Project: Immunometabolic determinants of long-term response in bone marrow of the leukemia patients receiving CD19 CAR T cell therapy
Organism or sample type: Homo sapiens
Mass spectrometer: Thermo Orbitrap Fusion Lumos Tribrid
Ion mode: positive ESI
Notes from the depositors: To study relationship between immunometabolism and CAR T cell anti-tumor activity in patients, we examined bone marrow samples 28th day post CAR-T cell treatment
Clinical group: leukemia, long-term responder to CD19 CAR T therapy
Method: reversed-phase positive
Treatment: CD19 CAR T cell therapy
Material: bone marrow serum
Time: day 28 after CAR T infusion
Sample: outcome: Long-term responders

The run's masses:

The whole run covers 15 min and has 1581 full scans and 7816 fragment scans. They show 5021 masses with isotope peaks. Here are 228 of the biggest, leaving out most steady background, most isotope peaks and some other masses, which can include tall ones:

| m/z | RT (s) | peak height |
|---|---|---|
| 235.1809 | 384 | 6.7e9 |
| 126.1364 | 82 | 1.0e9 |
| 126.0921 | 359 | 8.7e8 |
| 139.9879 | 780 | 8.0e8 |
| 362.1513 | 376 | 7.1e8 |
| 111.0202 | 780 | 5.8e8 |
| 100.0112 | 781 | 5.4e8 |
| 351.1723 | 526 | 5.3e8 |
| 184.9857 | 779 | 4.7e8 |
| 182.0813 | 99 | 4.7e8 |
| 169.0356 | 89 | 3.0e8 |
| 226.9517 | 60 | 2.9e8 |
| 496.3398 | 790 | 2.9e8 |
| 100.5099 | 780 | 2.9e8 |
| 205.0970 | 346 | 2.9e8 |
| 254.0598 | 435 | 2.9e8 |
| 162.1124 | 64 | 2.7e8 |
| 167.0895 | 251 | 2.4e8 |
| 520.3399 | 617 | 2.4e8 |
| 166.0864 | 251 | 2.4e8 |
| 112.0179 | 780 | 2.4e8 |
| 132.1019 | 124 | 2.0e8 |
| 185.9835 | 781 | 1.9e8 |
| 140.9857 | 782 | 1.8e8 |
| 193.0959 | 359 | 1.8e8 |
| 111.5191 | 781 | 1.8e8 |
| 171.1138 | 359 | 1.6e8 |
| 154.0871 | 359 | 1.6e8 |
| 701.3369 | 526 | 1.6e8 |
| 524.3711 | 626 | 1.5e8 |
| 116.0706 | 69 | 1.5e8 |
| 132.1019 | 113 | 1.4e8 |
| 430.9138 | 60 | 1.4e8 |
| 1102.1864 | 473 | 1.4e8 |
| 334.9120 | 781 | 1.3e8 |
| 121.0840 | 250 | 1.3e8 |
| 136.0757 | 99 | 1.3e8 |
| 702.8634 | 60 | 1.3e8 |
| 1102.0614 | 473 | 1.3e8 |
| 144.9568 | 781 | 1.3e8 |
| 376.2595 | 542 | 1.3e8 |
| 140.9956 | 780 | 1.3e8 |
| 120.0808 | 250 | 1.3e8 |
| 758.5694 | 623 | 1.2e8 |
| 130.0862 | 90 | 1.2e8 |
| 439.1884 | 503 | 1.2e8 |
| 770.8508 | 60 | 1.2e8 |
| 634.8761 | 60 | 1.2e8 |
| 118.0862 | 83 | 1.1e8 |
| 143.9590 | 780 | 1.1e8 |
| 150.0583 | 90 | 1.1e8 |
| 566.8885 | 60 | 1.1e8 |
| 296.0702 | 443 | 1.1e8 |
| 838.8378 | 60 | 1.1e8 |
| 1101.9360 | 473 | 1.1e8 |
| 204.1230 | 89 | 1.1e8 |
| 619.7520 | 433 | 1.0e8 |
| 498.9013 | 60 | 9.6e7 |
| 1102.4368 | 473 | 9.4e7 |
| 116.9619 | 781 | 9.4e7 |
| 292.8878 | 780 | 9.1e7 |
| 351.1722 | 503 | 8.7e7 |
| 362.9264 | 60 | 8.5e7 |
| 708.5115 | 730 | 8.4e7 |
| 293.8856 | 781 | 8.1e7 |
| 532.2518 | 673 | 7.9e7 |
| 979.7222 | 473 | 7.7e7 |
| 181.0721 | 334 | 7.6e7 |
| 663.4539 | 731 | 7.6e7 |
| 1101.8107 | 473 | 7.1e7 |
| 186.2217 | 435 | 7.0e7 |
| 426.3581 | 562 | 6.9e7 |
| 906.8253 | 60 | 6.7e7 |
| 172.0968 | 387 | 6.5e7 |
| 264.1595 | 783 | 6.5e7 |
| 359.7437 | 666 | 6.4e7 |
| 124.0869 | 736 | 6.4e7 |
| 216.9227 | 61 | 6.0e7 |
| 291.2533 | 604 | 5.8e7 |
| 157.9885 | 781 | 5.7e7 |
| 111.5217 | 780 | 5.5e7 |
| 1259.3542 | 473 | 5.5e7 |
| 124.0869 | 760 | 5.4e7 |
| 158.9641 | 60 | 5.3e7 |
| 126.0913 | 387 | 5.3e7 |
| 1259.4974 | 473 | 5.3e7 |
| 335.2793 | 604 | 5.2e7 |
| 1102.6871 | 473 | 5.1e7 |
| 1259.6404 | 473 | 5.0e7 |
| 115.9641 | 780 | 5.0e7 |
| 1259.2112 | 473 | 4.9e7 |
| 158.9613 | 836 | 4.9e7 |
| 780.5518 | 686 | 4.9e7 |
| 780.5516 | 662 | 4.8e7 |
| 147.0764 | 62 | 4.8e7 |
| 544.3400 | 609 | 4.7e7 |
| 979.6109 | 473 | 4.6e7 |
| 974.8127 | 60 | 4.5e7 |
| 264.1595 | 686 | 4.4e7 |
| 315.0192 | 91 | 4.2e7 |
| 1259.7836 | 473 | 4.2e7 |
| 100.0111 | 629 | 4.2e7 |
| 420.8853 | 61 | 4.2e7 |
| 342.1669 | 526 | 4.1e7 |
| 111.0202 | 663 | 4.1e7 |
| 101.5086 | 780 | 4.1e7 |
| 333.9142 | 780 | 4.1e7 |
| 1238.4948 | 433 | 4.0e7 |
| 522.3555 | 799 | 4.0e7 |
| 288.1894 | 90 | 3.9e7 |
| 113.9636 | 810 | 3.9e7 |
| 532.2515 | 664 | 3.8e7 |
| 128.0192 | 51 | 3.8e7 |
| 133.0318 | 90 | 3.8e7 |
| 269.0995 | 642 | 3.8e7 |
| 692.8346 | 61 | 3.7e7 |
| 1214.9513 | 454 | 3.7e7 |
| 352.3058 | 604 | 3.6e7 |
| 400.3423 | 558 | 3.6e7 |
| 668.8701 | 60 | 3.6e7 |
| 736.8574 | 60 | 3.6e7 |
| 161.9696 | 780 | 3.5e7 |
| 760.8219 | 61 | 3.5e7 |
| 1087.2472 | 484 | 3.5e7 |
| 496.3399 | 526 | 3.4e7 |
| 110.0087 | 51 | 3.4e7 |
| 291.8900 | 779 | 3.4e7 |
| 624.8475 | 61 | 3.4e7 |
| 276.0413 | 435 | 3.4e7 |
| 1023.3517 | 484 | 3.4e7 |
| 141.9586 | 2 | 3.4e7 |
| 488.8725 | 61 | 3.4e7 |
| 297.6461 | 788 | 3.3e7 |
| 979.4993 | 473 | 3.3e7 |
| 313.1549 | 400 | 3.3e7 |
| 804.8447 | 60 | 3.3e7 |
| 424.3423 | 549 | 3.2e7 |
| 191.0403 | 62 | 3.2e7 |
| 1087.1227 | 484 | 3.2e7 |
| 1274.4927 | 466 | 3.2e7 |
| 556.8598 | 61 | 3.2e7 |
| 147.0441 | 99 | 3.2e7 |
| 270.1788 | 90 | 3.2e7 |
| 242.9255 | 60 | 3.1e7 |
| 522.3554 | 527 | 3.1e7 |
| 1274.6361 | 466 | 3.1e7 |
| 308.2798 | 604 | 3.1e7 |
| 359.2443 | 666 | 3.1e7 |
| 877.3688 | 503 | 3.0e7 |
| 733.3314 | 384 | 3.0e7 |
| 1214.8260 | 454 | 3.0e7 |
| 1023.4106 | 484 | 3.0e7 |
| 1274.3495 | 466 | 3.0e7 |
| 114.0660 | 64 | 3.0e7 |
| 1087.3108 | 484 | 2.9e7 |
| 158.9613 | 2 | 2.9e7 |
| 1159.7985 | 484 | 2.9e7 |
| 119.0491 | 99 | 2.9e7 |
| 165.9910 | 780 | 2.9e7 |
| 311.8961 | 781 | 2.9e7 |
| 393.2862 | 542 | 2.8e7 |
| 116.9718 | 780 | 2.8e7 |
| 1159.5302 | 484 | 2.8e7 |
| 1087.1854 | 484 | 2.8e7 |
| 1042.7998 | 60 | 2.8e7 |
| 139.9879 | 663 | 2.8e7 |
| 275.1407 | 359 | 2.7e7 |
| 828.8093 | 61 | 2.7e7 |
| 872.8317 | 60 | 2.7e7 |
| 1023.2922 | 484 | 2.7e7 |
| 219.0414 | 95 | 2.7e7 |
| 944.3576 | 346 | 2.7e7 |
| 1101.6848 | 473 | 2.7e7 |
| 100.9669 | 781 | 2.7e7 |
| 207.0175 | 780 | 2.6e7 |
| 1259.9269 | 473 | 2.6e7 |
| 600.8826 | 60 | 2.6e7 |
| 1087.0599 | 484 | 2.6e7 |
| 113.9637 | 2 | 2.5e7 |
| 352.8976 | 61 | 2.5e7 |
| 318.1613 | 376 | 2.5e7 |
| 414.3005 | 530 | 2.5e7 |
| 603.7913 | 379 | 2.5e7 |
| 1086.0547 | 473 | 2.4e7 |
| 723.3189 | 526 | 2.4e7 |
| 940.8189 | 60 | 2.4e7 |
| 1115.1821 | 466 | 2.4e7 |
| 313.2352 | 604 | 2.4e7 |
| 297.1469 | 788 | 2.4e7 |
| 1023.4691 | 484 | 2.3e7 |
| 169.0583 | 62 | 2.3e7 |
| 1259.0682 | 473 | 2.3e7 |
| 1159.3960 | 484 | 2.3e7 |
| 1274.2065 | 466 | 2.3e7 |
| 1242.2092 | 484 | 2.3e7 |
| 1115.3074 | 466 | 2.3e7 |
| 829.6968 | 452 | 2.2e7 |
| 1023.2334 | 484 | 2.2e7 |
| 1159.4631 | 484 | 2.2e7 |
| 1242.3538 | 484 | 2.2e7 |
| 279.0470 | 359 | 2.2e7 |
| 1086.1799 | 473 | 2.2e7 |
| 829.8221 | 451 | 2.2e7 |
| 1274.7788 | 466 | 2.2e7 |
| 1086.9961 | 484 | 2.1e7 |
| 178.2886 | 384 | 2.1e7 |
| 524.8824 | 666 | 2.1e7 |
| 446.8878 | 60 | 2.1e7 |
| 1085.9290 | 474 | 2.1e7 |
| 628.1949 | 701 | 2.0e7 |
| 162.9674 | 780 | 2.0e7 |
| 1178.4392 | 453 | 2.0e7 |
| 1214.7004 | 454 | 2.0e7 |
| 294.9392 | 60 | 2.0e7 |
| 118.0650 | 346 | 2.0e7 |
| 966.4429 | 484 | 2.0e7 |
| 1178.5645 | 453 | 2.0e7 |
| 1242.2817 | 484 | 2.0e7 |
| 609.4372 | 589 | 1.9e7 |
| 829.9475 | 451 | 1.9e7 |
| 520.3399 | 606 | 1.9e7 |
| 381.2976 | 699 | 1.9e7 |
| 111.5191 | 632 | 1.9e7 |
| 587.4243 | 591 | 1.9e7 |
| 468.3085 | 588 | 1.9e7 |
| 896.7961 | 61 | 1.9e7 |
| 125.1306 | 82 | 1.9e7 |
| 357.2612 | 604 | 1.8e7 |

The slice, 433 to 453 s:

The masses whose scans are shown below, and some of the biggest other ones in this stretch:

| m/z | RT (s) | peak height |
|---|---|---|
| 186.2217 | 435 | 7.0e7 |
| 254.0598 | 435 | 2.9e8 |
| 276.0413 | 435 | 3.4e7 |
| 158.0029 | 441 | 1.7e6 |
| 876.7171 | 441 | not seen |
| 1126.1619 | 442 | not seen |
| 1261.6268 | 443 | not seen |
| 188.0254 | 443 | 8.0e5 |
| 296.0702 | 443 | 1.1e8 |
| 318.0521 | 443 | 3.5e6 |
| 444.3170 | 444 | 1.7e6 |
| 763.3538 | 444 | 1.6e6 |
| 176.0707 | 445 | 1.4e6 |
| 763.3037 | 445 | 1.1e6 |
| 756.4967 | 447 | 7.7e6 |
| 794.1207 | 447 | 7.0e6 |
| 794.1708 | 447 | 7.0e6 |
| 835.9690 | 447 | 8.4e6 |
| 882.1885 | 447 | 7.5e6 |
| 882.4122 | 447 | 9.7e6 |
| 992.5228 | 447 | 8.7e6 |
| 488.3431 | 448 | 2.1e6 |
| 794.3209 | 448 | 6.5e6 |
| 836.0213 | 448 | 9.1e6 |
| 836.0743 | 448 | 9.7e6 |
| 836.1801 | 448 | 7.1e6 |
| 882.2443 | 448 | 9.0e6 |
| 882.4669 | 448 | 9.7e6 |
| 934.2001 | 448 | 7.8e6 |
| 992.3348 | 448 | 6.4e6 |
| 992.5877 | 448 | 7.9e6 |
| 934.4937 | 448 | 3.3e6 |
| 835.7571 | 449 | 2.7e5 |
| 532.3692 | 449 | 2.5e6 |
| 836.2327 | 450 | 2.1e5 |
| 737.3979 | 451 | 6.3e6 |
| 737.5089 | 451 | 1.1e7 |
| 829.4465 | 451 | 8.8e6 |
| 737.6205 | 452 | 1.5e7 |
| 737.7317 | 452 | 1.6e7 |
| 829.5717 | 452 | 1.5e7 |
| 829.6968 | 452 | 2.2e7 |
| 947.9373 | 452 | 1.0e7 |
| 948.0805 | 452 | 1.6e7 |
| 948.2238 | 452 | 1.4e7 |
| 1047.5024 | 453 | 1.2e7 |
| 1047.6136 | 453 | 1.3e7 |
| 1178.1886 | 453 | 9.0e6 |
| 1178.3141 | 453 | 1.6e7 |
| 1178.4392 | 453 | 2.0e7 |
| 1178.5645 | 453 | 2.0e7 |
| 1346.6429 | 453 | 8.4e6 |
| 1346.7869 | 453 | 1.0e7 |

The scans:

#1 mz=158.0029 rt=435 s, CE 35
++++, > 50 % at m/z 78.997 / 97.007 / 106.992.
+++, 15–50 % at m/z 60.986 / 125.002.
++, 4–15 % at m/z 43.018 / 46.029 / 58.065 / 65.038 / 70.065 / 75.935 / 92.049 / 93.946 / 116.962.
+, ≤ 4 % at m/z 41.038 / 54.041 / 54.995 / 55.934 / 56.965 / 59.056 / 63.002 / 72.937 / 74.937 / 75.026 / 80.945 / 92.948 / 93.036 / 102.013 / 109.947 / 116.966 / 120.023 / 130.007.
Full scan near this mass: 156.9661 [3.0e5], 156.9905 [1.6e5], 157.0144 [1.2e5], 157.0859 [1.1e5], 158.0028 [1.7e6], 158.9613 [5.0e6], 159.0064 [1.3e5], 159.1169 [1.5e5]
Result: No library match. No confident formula.

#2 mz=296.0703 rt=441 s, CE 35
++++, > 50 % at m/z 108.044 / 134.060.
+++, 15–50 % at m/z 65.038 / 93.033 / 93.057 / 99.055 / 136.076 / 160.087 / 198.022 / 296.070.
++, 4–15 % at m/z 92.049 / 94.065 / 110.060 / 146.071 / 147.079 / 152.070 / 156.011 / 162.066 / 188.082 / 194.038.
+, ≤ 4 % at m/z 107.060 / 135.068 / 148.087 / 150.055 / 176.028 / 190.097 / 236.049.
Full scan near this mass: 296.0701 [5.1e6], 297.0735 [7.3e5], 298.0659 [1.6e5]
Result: Acetyl-sulfamethoxazole, C12H13N3O4S, [M+H]+, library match (level 2). SMILES CC(=O)Nc1ccc(S(=O)(=O)Nc2cc(C)on2)cc1. Belongs to Benzenoids / Benzene and substituted derivatives.
Assigned peaks:
- 296.070 C12H14N3O4S+ precursor
- 236.049 C10H10N3O2S+ (C2H4O2 lost)
- 198.022 C8H8NO3S+ (piece *S(=O)(=O)c1ccc(NC(C)=O)cc1)
- 194.038 C8H8N3OS+ (C4H6O3 lost)
- 190.097 C10H12N3O+ (C2H2O3S lost)
- 188.082 C10H10N3O+ (C2H4O3S lost)
- 176.028 C8H6N3S+ (C4H8O4 lost)
- 162.066 C8H8N3O+ (C4H6O3S lost)
- 160.087 C9H10N3+ (C3H4O4S lost)
- 156.011 C6H6NO2S+ (C6H8N2O2 lost)
- 152.070 C8H10NO2+ (C4H4N2O2S lost)
- 150.055 C8H8NO2+ (C4H6N2O2S lost)
- 148.087 C8H10N3+ (C4H4O4S lost)
- 146.071 C8H8N3+ (C4H6O4S lost)
- 136.076 C8H10NO+ (piece *c1ccc(NC(C)=O)cc1)
- 134.060 C8H8NO+ (piece *c1ccc(NC(C)=O)cc1)
- 110.060 C6H8NO+ (C6H6N2O3S lost)
- 108.044 C6H6NO+ (C6H8N2O3S lost)
- 107.060 C6H7N2+ (C6H7NO4S lost)
- 99.055 C4H7N2O+ (piece *Nc1cc(C)on1)
- 94.065 C6H8N+
- 93.057 C6H7N+•
- 93.033 C6H5O+
- 92.049 C6H6N+
- 65.038 C5H5+

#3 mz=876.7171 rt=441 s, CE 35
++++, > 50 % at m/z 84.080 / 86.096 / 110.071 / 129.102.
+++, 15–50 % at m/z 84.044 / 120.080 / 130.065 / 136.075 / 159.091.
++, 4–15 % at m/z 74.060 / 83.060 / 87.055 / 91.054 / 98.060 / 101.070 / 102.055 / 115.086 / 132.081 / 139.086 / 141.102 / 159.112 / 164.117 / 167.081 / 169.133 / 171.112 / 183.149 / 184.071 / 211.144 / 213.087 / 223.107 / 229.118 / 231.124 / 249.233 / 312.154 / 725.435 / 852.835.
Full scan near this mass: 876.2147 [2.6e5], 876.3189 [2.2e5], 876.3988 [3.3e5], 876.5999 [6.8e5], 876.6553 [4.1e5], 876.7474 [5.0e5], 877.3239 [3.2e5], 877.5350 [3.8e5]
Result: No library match. No confident formula.

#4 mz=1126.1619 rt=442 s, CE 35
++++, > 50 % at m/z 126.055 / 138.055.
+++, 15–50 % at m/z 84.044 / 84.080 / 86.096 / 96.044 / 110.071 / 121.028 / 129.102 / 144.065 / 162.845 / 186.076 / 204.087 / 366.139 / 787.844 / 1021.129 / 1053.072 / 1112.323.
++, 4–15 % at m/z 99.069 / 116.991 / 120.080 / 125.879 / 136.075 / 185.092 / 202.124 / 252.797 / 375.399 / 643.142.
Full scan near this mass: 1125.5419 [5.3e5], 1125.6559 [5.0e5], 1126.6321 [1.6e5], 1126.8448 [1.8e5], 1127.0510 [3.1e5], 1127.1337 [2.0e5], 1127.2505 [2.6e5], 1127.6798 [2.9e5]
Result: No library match. No confident formula.

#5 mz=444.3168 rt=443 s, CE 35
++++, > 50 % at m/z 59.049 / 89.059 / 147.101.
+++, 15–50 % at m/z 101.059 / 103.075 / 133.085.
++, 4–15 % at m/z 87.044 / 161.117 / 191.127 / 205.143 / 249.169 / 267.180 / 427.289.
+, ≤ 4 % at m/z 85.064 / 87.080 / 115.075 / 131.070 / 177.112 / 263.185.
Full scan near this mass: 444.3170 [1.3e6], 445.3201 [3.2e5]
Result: Likely formula C20H42O9 ([M+NH4]+, ion C20H46NO9+). Confidence 0.98. Likely class: Organooxygen compounds.
Assigned peaks:
- 427.289 C20H43O9+ (NH3 lost)
- 267.180 C12H27O6+ (C8H19NO3 lost)
- 205.143 C10H21O4+
- 191.127 C9H19O4+
- 161.117 C8H17O3+
- 147.101 C7H15O3+
- 133.085 C6H13O3+
- 103.075 C5H11O2+
- 101.059 C5H9O2+
- 89.059 C4H9O2+
- 87.044 C4H7O2+
- 59.049 C3H7O+

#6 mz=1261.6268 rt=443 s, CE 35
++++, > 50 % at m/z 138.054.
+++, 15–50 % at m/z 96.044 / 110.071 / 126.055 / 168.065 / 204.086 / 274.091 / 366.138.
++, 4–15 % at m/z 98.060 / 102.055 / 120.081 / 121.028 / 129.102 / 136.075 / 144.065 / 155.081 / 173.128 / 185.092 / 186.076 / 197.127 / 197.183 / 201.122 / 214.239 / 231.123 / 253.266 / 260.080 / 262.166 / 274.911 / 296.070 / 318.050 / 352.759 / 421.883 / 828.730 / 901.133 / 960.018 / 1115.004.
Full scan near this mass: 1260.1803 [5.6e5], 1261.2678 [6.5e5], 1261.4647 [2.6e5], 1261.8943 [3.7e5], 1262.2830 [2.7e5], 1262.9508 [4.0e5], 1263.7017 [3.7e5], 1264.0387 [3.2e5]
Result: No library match. No confident formula.

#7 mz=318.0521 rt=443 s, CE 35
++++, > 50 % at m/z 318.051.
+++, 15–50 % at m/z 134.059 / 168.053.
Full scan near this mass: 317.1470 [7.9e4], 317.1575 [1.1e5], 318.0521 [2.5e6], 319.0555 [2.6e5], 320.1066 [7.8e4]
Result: Comes out with scan 2, and the two masses fit one molecule, C12H13N3O4S, as [M+H]+ there and [M+Na]+ here. C12H13N3O4S, seen as [M+Na]+; assigned to Acetyl-sulfamethoxazole, CC(=O)Nc1ccc(S(=O)(=O)Nc2cc(C)on2)cc1. Confidence 0.90. Likely class: Benzene and substituted derivatives. Another ion of the same compound would help confirm this.
Assigned peaks:
- 318.051 C12H13N3NaO4S+ precursor
- 168.053 C8H7N3Na+ (C4H6O4S lost)
- 134.059 C8H8NO+ (piece *c1ccc(NC(C)=O)cc1)

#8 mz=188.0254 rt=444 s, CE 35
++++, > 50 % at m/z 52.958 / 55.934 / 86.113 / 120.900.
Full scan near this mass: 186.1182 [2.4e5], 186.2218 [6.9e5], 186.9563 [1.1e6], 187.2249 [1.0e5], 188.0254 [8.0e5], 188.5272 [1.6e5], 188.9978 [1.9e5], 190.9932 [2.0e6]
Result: Likely inorganic or metal-containing ion. Confidence 0.65.

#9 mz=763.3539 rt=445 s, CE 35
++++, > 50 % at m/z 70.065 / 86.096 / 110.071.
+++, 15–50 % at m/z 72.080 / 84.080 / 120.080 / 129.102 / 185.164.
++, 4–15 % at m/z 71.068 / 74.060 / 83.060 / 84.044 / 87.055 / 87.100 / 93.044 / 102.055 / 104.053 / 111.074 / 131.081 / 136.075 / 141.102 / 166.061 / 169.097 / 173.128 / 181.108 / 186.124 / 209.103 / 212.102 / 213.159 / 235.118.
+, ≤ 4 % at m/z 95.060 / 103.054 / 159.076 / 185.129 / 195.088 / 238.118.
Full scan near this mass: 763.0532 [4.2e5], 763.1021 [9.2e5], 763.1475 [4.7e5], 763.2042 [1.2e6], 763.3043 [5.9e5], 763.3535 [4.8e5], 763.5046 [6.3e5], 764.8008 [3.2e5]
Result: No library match. No confident formula. The spectrum may be mixed.

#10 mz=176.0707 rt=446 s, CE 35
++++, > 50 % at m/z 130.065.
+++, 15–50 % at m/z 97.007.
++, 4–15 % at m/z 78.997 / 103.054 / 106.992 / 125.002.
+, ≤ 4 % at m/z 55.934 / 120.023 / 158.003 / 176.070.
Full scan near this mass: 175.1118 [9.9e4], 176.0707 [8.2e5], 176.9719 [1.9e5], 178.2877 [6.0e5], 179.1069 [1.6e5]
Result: Likely formula C10H9NO2 ([M+H]+, ion C10H10NO2+). Confidence 0.97. Likely class: Indoles and derivatives.
Assigned peaks:
- 176.070 C10H10NO2+ precursor
- 130.065 C9H8N+ (CH2O2 lost)
- 103.054 C8H7+ (C2H3NO2 lost)
Candidates for C10H9NO2 [M+H]+, with the chance of each:
- Indole-3-acetic acid, O=C(O)Cc1c[nH]c2ccccc12: 0.48
- other: 0.52

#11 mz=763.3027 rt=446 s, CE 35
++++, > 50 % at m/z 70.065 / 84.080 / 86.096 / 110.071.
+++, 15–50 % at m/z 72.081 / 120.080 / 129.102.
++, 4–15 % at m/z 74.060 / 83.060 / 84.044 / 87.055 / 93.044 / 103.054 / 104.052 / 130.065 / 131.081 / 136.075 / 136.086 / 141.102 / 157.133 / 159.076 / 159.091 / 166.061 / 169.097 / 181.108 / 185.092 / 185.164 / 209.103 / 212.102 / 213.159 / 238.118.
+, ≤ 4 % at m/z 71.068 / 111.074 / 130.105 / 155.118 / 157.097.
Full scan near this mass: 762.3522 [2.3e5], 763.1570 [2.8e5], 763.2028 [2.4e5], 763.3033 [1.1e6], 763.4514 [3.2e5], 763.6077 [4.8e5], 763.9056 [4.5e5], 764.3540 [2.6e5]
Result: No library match. No confident formula. The spectrum may be mixed.

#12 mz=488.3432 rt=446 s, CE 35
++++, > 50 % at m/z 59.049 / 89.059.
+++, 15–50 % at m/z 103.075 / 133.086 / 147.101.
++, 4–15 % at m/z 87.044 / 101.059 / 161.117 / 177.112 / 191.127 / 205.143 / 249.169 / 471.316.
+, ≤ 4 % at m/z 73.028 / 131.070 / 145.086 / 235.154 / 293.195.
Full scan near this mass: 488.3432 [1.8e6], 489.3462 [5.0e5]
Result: Likely formula C22H46O10 ([M+NH4]+, ion C22H50NO10+). Confidence 0.99. Likely class: Organooxygen compounds.
Assigned peaks:
- 471.316 C22H47O10+ (NH3 lost)
- 249.169 C12H25O5+
- 205.143 C10H21O4+
- 191.127 C9H19O4+
- 177.112 C8H17O4+
- 161.117 C8H17O3+
- 147.101 C7H15O3+
- 133.086 C6H13O3+
- 103.075 C5H11O2+
- 101.059 C5H9O2+
- 89.059 C4H9O2+
- 87.044 C4H7O2+
- 59.049 C3H7O+
Candidates for C22H46O10 [M+NH4]+, with the chance of each:
- CCCOCCOCCOCCOCCOCCOCCOCCOCCOCCOC: 0.28
- COCCOCCOCCOCCOCCOCCOCCOCCOCCOC(C)C: 0.11
- other: 0.61

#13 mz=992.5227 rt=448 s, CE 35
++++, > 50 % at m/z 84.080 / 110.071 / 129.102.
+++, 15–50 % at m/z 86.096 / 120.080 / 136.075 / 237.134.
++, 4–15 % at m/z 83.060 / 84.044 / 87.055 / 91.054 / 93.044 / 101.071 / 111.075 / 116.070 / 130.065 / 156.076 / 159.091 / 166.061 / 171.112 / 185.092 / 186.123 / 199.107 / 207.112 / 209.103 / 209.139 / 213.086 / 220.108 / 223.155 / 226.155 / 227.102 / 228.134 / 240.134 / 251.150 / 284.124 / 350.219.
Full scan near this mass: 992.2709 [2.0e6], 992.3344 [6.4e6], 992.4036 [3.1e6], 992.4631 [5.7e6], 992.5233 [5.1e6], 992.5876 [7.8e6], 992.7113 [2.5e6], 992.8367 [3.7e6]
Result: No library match. No confident formula. The spectrum may be mixed.

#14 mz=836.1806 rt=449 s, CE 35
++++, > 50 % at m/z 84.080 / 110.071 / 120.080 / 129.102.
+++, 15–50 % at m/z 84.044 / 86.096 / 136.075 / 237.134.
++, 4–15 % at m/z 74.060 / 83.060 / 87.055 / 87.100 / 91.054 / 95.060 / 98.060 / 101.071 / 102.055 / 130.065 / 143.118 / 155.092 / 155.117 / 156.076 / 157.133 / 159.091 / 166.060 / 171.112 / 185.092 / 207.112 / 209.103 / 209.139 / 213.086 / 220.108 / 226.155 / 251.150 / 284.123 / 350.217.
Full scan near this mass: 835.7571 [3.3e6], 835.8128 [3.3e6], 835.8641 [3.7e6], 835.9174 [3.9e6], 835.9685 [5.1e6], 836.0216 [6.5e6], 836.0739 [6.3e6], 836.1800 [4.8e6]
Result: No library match. No confident formula. The spectrum may be mixed.

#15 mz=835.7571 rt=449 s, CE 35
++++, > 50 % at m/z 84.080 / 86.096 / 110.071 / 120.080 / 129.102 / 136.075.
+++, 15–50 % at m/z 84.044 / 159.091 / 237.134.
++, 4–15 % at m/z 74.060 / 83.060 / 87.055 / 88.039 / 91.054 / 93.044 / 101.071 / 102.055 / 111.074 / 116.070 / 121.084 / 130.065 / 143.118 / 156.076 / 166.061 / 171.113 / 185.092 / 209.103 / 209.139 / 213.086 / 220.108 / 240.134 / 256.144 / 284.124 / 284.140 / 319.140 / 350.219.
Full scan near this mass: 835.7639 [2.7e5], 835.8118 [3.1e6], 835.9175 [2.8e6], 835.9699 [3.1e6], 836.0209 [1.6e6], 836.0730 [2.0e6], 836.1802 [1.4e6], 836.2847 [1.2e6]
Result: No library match. No confident formula. The spectrum may be mixed.

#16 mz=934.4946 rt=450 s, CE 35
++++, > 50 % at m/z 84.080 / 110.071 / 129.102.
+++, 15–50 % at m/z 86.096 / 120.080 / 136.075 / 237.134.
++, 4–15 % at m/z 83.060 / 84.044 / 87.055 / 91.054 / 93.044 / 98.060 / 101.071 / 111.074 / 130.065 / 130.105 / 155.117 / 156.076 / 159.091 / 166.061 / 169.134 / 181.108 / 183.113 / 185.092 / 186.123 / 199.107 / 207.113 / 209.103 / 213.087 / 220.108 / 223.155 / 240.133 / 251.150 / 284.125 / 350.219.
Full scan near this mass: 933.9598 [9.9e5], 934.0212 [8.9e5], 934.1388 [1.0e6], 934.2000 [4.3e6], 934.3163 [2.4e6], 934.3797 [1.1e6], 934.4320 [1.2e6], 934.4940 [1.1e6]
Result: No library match. No confident formula. The spectrum may be mixed.

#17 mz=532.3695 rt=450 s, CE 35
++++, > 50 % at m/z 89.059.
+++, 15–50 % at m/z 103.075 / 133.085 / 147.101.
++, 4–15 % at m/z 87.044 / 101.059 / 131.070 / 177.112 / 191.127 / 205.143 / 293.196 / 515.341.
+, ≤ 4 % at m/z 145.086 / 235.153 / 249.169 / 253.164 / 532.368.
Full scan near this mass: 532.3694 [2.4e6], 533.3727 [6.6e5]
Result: Likely formula C24H50O11 ([M+NH4]+, ion C24H54NO11+). Confidence 0.97. Likely class: Organooxygen compounds.
Assigned peaks:
- 532.368 C24H54NO11+ precursor
- 515.341 C24H51O11+ (NH3 lost)
- 205.143 C10H21O4+
- 191.127 C9H19O4+
- 177.112 C8H17O4+
- 147.101 C7H15O3+
- 133.085 C6H13O3+
- 131.070 C6H11O3+
- 103.075 C5H11O2+
- 101.059 C5H9O2+
- 89.059 C4H9O2+
- 87.044 C4H7O2+
Candidates for C24H50O11 [M+NH4]+, with the chance of each:
- COCCOCCOCCOCCOCCOCCOCCOCCOCCOCCOC(C)C: 0.11
- other: 0.89

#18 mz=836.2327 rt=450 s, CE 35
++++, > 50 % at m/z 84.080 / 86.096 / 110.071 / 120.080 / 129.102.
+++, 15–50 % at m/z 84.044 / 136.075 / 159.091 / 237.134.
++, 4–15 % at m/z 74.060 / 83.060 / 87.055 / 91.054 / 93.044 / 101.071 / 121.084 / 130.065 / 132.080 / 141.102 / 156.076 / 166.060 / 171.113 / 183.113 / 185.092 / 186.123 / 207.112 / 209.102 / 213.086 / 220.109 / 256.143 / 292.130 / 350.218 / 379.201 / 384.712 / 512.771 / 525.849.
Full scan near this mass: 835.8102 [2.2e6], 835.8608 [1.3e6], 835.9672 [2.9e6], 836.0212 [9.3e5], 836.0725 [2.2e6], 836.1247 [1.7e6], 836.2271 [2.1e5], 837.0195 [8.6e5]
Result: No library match. No confident formula. The spectrum may be mixed.

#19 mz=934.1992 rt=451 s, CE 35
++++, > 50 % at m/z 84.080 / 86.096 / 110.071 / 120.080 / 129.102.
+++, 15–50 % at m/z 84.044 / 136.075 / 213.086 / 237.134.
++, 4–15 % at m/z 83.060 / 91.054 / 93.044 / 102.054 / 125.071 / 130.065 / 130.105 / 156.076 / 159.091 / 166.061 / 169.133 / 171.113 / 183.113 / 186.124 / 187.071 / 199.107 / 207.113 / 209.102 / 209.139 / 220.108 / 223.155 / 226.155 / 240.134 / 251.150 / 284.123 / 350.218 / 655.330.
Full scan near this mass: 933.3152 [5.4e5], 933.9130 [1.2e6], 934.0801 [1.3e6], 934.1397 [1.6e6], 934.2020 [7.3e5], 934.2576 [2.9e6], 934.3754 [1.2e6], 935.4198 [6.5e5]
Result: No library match. No confident formula. The spectrum may be mixed.

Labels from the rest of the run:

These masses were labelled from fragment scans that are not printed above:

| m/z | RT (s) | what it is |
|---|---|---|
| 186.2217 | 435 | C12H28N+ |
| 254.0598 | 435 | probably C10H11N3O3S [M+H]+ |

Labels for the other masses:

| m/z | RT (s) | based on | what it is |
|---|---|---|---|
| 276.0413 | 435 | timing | probably [M+Na]+ of the molecule that gives 254.0598 (C10H11N3O3S) |
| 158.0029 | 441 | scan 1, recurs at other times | unlabelled (perhaps background, or a peak's tail) |
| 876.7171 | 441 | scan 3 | unlabelled |
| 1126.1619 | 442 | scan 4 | unlabelled |
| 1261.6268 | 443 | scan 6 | unlabelled |
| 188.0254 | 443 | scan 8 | probably an inorganic or metal-containing ion |
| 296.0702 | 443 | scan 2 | putatively Acetyl-sulfamethoxazole, C12H13N3O4S [M+H]+ |
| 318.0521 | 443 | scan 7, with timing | probably [M+Na]+ of the molecule that gives 296.0702 (putatively Acetyl-sulfamethoxazole) |
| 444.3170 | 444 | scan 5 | probably C20H42O9 [M+NH4]+ |
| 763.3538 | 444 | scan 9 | unlabelled |
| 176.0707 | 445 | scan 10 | probably C10H9NO2 [M+H]+ |
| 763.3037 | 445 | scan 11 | unlabelled |
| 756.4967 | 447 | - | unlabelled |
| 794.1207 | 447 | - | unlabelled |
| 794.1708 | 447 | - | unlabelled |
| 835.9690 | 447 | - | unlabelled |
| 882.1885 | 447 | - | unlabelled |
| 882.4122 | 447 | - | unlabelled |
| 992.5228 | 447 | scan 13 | unlabelled |
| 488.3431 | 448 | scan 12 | probably C22H46O10 [M+NH4]+ |
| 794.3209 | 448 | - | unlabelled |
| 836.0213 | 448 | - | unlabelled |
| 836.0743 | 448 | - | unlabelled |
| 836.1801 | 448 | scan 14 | unlabelled |
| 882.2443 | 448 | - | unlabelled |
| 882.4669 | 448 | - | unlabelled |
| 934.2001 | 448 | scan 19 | unlabelled |
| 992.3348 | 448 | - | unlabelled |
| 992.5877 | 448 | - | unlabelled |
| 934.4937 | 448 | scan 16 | unlabelled |
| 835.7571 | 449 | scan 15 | unlabelled |
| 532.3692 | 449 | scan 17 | probably C24H50O11 [M+NH4]+ |
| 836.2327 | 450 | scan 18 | unlabelled |
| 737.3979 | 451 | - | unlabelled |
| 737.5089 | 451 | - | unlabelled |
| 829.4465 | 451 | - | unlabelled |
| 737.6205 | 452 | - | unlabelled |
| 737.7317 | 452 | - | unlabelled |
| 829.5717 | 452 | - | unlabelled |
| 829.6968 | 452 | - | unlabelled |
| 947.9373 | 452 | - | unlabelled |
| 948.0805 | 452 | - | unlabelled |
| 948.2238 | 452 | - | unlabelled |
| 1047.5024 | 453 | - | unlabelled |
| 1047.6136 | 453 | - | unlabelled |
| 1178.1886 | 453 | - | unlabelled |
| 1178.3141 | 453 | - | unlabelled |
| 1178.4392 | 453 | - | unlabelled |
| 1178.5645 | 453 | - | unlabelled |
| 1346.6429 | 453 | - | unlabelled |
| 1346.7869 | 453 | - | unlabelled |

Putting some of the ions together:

- At 435 s, 2 masses probably come from one molecule, C10H11N3O3S: 254.0598 [M+H]+ and 276.0413 [M+Na]+.
- At 443 s, 2 masses probably come from one molecule, putatively Acetyl-sulfamethoxazole (C12H13N3O4S): 296.0702 [M+H]+ and 318.0521 [M+Na]+.